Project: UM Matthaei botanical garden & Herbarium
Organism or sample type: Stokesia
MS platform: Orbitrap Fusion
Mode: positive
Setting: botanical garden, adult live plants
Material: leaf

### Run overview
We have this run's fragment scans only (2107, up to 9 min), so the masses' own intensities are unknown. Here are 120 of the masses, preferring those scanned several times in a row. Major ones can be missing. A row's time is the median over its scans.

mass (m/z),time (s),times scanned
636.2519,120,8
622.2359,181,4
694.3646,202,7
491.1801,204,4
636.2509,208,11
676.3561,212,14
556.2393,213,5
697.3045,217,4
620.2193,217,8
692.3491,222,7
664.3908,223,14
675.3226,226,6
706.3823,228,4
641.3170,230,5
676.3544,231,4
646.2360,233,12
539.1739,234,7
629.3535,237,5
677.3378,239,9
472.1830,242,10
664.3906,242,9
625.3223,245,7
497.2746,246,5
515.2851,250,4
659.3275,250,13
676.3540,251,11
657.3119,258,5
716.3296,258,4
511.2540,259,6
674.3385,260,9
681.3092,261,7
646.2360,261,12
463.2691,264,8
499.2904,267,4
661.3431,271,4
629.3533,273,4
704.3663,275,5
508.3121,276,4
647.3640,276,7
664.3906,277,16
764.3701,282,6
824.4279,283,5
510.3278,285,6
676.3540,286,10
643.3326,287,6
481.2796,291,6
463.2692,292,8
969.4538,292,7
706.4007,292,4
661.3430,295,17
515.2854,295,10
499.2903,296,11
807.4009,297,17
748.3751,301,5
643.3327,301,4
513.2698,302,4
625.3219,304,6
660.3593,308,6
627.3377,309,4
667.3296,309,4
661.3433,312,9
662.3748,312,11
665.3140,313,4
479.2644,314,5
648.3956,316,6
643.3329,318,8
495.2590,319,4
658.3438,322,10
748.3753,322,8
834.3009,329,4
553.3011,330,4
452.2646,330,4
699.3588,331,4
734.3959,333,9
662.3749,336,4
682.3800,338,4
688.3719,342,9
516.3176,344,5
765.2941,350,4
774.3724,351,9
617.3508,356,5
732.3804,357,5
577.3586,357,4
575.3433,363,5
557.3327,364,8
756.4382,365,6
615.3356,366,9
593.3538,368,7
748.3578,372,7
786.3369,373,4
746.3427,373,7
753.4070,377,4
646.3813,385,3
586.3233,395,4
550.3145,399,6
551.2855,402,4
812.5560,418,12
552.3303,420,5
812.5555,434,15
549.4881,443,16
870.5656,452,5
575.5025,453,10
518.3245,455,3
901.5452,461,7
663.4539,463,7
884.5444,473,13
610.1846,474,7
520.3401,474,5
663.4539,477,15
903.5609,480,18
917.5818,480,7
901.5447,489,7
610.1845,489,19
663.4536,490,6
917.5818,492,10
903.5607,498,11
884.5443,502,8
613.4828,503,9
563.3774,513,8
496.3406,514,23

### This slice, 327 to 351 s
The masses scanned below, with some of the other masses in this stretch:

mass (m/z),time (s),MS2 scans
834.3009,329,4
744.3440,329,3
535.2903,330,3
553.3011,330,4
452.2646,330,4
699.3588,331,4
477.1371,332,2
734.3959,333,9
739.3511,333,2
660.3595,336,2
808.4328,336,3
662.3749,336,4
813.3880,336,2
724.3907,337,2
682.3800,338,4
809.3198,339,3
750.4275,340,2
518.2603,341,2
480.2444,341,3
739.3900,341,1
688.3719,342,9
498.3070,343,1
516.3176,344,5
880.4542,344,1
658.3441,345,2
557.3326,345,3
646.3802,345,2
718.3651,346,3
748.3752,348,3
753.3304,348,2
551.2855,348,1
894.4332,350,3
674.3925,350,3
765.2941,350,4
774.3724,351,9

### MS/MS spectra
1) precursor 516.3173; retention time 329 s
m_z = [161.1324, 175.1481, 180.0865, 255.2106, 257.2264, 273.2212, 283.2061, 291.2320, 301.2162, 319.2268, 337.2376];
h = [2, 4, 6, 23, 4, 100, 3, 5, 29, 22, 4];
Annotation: Likely formula C26H42O9 ([M+NH4]+, ion C26H46NO9+). Confidence 0.99. Likely class: Prenol lipids.

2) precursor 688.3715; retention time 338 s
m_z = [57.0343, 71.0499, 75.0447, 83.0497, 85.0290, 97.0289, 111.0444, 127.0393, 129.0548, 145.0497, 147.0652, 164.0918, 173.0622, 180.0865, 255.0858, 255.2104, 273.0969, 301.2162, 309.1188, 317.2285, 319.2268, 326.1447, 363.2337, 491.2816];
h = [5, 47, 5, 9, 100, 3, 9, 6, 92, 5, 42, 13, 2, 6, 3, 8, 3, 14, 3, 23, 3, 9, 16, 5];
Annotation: Tentative formulas, best first: C37H54NO11+, score 0.12. Low-mass fragments fit 129.0548 C6H9O3+, 111.0444 C6H7O2+, 85.0290 C4H5O2+, 83.0497 C5H7O+, 71.0499 C4H7O+.

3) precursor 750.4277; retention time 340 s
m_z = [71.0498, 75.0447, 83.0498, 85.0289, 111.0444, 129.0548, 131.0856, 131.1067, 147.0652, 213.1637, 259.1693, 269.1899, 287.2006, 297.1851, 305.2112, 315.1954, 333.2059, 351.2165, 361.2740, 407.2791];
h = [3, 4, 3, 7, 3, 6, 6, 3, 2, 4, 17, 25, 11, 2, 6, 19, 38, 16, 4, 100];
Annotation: Likely formula C36H60O15 ([M+NH4]+, ion C36H64NO15+). Confidence 0.96.

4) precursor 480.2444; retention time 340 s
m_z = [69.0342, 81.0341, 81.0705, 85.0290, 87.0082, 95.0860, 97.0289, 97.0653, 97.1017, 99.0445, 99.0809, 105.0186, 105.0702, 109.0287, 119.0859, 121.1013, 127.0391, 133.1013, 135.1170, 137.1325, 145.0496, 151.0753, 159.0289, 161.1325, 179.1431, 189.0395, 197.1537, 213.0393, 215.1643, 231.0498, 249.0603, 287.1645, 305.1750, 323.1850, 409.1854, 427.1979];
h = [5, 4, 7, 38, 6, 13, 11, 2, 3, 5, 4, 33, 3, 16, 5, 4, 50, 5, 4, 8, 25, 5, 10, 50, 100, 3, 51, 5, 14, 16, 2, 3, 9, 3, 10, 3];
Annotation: Likely formula C21H34O11 ([M+NH4]+, ion C21H38NO11+). Confidence 0.99.

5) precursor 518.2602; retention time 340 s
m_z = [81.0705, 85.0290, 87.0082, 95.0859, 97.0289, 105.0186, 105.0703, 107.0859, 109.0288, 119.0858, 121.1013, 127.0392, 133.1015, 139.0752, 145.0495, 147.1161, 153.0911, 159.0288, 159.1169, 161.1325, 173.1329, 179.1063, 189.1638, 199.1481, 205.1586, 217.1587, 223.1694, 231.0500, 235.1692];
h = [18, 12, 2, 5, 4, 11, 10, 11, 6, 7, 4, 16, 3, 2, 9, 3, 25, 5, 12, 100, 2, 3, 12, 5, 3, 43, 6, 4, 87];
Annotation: Likely formula C24H36O11 ([M+NH4]+, ion C24H40NO11+). Confidence 0.98. Likely class: Prenol lipids.

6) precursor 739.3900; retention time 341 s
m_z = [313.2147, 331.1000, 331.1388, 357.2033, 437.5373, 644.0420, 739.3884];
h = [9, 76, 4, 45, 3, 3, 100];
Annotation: Tentative formulas, best first: C36H60NaO14+, score 0.10.

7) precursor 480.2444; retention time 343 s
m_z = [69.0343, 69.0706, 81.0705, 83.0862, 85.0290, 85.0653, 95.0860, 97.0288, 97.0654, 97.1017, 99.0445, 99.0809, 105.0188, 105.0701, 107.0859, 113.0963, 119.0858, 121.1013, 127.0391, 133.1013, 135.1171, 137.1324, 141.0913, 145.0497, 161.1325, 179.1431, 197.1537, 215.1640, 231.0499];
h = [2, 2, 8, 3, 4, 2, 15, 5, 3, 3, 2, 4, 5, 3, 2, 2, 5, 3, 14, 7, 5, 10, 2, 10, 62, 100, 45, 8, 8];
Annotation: Likely formula C21H34O11 ([M+NH4]+, ion C21H38NO11+). Confidence 0.90.

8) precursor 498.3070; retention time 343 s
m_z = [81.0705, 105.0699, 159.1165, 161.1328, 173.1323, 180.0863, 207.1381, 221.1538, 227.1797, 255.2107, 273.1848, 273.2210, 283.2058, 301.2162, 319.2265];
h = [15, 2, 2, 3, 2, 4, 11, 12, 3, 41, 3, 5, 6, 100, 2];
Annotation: Likely formula C26H40O8 ([M+NH4]+, ion C26H44NO8+). Confidence 0.99.

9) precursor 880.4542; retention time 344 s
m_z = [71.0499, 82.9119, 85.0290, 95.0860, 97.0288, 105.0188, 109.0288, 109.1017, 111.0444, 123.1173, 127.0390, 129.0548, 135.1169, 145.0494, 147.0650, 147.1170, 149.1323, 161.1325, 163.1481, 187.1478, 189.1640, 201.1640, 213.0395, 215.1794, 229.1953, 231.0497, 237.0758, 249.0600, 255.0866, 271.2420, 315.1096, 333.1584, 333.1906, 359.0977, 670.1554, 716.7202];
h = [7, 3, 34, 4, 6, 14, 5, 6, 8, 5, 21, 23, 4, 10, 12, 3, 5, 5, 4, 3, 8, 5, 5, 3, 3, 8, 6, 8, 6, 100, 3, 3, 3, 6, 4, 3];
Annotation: [M+NH4]+ of C41H66O19; a weak lead is MalonylHexsose + Hexsose-deoxyHexose + C20H32, C=CC(C)(CCC=C(C)CCC=C(C)CCC=C(C)COC1OC(COC(=O)CC(=O)O)C(O)C(O)C1O)OC1OC(CO)C(OC2OC(C)C(O)C(O)C2O)C(O)C1O or something close to it. Confidence 0.68. Likely class: Prenol lipids.

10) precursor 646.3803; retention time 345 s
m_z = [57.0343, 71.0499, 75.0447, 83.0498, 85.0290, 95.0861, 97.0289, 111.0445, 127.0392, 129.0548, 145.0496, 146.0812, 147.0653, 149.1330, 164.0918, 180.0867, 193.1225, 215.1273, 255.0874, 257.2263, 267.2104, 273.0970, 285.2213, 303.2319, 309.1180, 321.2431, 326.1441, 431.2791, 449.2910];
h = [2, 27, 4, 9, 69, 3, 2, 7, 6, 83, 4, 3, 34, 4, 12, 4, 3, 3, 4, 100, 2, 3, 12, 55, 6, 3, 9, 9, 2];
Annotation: Likely formula C32H52O12 ([M+NH4]+, ion C32H56NO12+). Confidence 0.99.

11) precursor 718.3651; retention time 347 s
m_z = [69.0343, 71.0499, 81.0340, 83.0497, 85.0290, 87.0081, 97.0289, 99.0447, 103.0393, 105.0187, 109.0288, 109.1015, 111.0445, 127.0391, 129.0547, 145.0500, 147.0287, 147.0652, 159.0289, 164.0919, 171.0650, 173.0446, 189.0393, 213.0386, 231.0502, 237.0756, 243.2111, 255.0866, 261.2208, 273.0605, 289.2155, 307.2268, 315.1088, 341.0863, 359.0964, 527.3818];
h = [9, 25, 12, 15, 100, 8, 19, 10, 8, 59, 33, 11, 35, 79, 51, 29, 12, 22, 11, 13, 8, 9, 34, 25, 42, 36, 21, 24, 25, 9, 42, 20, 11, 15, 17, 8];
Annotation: Likely formula C34H52O15 ([M+NH4]+, ion C34H56NO15+). Confidence 0.99. Likely class: Prenol lipids.

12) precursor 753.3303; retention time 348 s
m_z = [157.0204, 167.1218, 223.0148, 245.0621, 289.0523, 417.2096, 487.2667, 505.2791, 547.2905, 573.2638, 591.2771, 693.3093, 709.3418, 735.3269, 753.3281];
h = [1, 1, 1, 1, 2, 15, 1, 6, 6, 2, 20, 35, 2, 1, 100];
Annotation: Likely formula C35H54O16 ([M+Na]+, ion C35H54NaO16+). Confidence 0.71.

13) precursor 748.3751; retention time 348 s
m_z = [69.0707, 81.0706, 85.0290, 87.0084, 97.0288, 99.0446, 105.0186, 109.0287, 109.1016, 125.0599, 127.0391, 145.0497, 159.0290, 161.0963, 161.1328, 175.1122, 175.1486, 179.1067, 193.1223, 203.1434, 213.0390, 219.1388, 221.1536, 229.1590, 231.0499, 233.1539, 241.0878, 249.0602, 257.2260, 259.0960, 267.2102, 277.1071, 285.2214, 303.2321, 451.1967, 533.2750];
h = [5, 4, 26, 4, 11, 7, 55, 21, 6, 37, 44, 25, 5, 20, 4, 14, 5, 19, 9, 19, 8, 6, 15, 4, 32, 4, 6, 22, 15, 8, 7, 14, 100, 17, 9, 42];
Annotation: Elutes with scan 12, and together they fit one molecule, C35H54O16, as [M+Na]+ there and [M+NH4]+ here. The ion is then C35H58NO16+.

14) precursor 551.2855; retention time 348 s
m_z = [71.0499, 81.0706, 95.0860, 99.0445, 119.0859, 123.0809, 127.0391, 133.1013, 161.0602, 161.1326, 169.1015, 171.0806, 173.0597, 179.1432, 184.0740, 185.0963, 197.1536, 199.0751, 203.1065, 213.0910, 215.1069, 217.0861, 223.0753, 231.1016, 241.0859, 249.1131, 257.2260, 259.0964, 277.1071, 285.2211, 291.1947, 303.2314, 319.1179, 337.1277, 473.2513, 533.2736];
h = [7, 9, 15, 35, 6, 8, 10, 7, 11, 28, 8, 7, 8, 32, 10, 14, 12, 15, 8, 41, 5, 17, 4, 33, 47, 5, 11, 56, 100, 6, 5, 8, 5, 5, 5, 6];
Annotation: The ion is C29H43O10+. Confidence 0.98.

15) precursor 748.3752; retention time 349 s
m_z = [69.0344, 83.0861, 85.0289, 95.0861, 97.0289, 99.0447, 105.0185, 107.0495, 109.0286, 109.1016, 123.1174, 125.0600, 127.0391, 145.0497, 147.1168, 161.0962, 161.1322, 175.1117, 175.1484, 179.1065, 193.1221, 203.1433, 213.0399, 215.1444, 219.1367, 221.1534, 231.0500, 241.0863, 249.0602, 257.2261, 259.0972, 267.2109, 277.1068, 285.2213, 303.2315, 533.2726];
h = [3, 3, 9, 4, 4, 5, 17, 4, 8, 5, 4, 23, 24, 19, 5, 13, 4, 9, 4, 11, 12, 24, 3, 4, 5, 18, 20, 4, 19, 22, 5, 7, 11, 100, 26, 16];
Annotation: Comes out with scan 12, and the two masses fit one molecule, C35H54O16, as [M+Na]+ there and [M+NH4]+ here. So this ion is probably C35H58NO16+.

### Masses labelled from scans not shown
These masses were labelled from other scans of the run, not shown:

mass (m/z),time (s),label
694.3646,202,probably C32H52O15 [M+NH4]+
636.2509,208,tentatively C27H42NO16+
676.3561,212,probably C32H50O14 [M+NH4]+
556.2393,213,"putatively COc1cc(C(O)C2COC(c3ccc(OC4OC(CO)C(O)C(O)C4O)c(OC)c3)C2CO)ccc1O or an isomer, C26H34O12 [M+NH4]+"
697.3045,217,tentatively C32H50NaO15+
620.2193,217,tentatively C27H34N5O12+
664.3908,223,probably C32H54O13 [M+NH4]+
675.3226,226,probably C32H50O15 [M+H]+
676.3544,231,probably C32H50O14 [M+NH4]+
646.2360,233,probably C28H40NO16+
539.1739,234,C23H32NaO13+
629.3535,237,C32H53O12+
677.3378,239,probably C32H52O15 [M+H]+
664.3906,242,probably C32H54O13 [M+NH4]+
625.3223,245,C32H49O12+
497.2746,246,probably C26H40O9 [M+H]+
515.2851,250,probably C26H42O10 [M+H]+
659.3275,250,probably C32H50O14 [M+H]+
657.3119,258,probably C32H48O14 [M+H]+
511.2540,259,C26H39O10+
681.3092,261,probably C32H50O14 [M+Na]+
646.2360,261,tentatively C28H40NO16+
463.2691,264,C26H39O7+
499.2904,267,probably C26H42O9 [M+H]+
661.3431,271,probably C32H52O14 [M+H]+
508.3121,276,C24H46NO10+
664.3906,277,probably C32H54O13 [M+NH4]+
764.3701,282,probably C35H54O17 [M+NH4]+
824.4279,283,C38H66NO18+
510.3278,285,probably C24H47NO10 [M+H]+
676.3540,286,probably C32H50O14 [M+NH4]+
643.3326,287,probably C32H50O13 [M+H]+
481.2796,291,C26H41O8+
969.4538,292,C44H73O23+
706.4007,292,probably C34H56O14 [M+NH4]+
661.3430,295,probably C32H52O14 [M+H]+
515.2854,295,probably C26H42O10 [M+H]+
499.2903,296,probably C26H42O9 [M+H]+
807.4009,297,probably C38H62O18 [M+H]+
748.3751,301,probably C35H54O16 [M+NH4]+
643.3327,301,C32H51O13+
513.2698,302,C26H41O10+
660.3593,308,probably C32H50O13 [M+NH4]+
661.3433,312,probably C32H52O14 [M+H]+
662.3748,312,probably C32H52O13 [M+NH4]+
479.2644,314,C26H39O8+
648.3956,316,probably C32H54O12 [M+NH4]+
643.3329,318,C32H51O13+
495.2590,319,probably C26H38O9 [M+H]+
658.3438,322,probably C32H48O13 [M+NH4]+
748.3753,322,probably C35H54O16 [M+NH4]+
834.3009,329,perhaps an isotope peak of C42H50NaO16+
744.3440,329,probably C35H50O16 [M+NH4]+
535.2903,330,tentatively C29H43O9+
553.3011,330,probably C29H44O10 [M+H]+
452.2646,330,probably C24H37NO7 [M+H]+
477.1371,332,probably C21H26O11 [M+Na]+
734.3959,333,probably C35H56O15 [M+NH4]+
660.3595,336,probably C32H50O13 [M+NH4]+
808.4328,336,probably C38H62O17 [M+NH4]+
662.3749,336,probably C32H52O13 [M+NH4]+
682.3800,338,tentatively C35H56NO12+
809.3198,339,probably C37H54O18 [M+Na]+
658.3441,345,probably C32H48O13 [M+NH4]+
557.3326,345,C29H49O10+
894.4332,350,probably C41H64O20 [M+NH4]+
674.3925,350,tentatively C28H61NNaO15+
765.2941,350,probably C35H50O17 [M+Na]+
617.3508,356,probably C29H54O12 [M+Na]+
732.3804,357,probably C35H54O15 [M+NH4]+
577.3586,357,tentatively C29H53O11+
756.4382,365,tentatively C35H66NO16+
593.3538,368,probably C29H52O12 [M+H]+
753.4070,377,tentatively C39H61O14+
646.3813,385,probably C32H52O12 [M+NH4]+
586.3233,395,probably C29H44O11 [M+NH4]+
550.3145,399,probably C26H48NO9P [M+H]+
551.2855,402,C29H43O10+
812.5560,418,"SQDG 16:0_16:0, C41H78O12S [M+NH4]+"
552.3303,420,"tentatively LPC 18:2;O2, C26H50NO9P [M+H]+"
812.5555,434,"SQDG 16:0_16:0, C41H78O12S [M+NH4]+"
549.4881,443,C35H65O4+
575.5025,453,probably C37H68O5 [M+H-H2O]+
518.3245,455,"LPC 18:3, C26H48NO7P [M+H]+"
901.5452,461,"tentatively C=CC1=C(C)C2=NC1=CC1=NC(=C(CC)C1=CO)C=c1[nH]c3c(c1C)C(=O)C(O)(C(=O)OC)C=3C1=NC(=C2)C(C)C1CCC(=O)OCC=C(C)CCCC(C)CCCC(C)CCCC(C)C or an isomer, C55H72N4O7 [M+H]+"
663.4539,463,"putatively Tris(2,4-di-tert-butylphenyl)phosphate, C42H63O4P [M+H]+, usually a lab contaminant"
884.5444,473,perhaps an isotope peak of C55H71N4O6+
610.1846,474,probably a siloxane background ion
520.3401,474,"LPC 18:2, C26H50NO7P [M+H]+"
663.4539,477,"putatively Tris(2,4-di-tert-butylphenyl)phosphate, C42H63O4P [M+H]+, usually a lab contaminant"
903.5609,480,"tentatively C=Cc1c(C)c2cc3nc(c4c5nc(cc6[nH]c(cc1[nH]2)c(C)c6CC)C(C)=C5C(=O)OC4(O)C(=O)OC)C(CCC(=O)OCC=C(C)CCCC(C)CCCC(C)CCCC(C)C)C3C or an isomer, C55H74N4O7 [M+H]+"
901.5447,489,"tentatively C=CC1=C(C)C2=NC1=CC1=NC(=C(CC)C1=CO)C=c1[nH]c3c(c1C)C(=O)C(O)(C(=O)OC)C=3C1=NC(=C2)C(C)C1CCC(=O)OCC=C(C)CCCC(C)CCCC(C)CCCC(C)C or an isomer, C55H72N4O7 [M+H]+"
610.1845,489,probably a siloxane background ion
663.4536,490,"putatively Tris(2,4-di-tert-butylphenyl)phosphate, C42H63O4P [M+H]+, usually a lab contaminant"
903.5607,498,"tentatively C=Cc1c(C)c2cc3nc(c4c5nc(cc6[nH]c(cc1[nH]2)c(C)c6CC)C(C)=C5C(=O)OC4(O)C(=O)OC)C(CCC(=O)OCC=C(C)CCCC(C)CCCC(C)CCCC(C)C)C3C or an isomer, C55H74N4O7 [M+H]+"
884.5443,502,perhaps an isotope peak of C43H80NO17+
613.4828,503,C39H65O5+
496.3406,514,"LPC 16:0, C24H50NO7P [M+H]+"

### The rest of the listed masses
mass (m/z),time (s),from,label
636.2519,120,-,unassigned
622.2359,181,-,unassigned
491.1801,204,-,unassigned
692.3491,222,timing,probably [M+NH4]+ of the molecule that gives 675.3226 (C32H50O15)
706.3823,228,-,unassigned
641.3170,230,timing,probably [M+H-H2O]+ of the molecule that gives 676.3544 (C32H50O14)
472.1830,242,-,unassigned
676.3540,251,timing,probably [M+NH4]+ of the molecule that gives 659.3275 (C32H50O14)
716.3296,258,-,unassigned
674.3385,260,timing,probably [M+NH4]+ of the molecule that gives 657.3119 (C32H48O14)
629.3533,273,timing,probably [M+H-H2O]+ of the molecule that gives 664.3906 (C32H54O13)
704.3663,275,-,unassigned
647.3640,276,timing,probably [M+H]+ of the molecule that gives 664.3906 (C32H54O13)
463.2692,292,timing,probably [M+H-2H2O]+ of the molecule that gives 499.2903 (C26H42O9)
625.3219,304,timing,probably [M+H-H2O]+ of the molecule that gives 660.3593 (C32H50O13)
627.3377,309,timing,probably [M+H-H2O]+ of the molecule that gives 662.3748 (C32H52O13)
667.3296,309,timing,probably [M+Na]+ of the molecule that gives 662.3748 (C32H52O13)
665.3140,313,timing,probably [M+Na]+ of the molecule that gives 660.3593 (C32H50O13)
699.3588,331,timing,probably [M+H-H2O]+ of the molecule that gives 734.3959 (C35H56O15)
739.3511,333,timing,probably [M+Na]+ of the molecule that gives 734.3959 (C35H56O15)
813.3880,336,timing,probably [M+Na]+ of the molecule that gives 808.4328 (C38H62O17)
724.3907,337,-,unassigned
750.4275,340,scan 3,probably C36H60O15 [M+NH4]+
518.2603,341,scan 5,probably C24H36O11 [M+NH4]+
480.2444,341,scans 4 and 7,probably C21H34O11 [M+NH4]+
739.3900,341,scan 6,unassigned
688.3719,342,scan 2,unassigned
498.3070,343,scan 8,probably C26H40O8 [M+NH4]+
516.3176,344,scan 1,probably C26H42O9 [M+NH4]+
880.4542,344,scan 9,"tentatively MalonylHexsose + Hexsose-deoxyHexose + C20H32 or an isomer, C41H66O19 [M+NH4]+"
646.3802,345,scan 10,probably C32H52O12 [M+NH4]+
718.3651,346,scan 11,probably C34H52O15 [M+NH4]+
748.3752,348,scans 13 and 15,probably C35H54O16 [M+NH4]+
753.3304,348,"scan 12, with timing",probably [M+Na]+ of the molecule that gives 748.3752 (C35H54O16)
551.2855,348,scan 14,C29H43O10+
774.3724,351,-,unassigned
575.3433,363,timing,probably [M+H-H2O]+ of the molecule that gives 593.3538 (C29H52O12)
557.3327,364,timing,probably [M+H-2H2O]+ of the molecule that gives 593.3538 (C29H52O12)
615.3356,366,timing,probably [M+Na]+ of the molecule that gives 593.3538 (C29H52O12)
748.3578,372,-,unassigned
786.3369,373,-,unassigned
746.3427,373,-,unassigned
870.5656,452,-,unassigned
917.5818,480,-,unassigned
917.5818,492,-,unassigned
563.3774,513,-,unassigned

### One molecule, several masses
- At 226 s, 2 masses probably come from one molecule, C32H50O15: 675.3226 [M+H]+ and 692.3491 [M+NH4]+.
- At 231 s, 2 masses probably come from one molecule, C32H50O14: 676.3544 [M+NH4]+ and 641.3170 [M+H-H2O]+.
- At 250 s, 2 masses probably come from one molecule, C32H50O14: 659.3275 [M+H]+ and 676.3540 [M+NH4]+.
- At 258 s, 2 masses probably come from one molecule, C32H48O14: 657.3119 [M+H]+ and 674.3385 [M+NH4]+.
- At 277 s, 3 masses probably come from one molecule, C32H54O13: 664.3906 [M+NH4]+, 647.3640 [M+H]+ and 629.3533 [M+H-H2O]+.
- At 296 s, 2 masses probably come from one molecule, C26H42O9: 499.2903 [M+H]+ and 463.2692 [M+H-2H2O]+.
- At 308 s, 3 masses probably come from one molecule, C32H50O13: 660.3593 [M+NH4]+, 665.3140 [M+Na]+ and 625.3219 [M+H-H2O]+.
- At 312 s, 3 masses probably come from one molecule, C32H52O13: 662.3748 [M+NH4]+, 667.3296 [M+Na]+ and 627.3377 [M+H-H2O]+.
- At 333 s, 3 masses probably come from one molecule, C35H56O15: 734.3959 [M+NH4]+, 739.3511 [M+Na]+ and 699.3588 [M+H-H2O]+.
- At 336 s, 2 masses probably come from one molecule, C38H62O17: 808.4328 [M+NH4]+ and 813.3880 [M+Na]+.
- At 348 s, 2 masses probably come from one molecule, C35H54O16: 748.3752 [M+NH4]+ and 753.3304 [M+Na]+.
- At 368 s, 4 masses probably come from one molecule, C29H52O12: 593.3538 [M+H]+, 615.3356 [M+Na]+, 575.3433 [M+H-H2O]+ and 557.3327 [M+H-2H2O]+.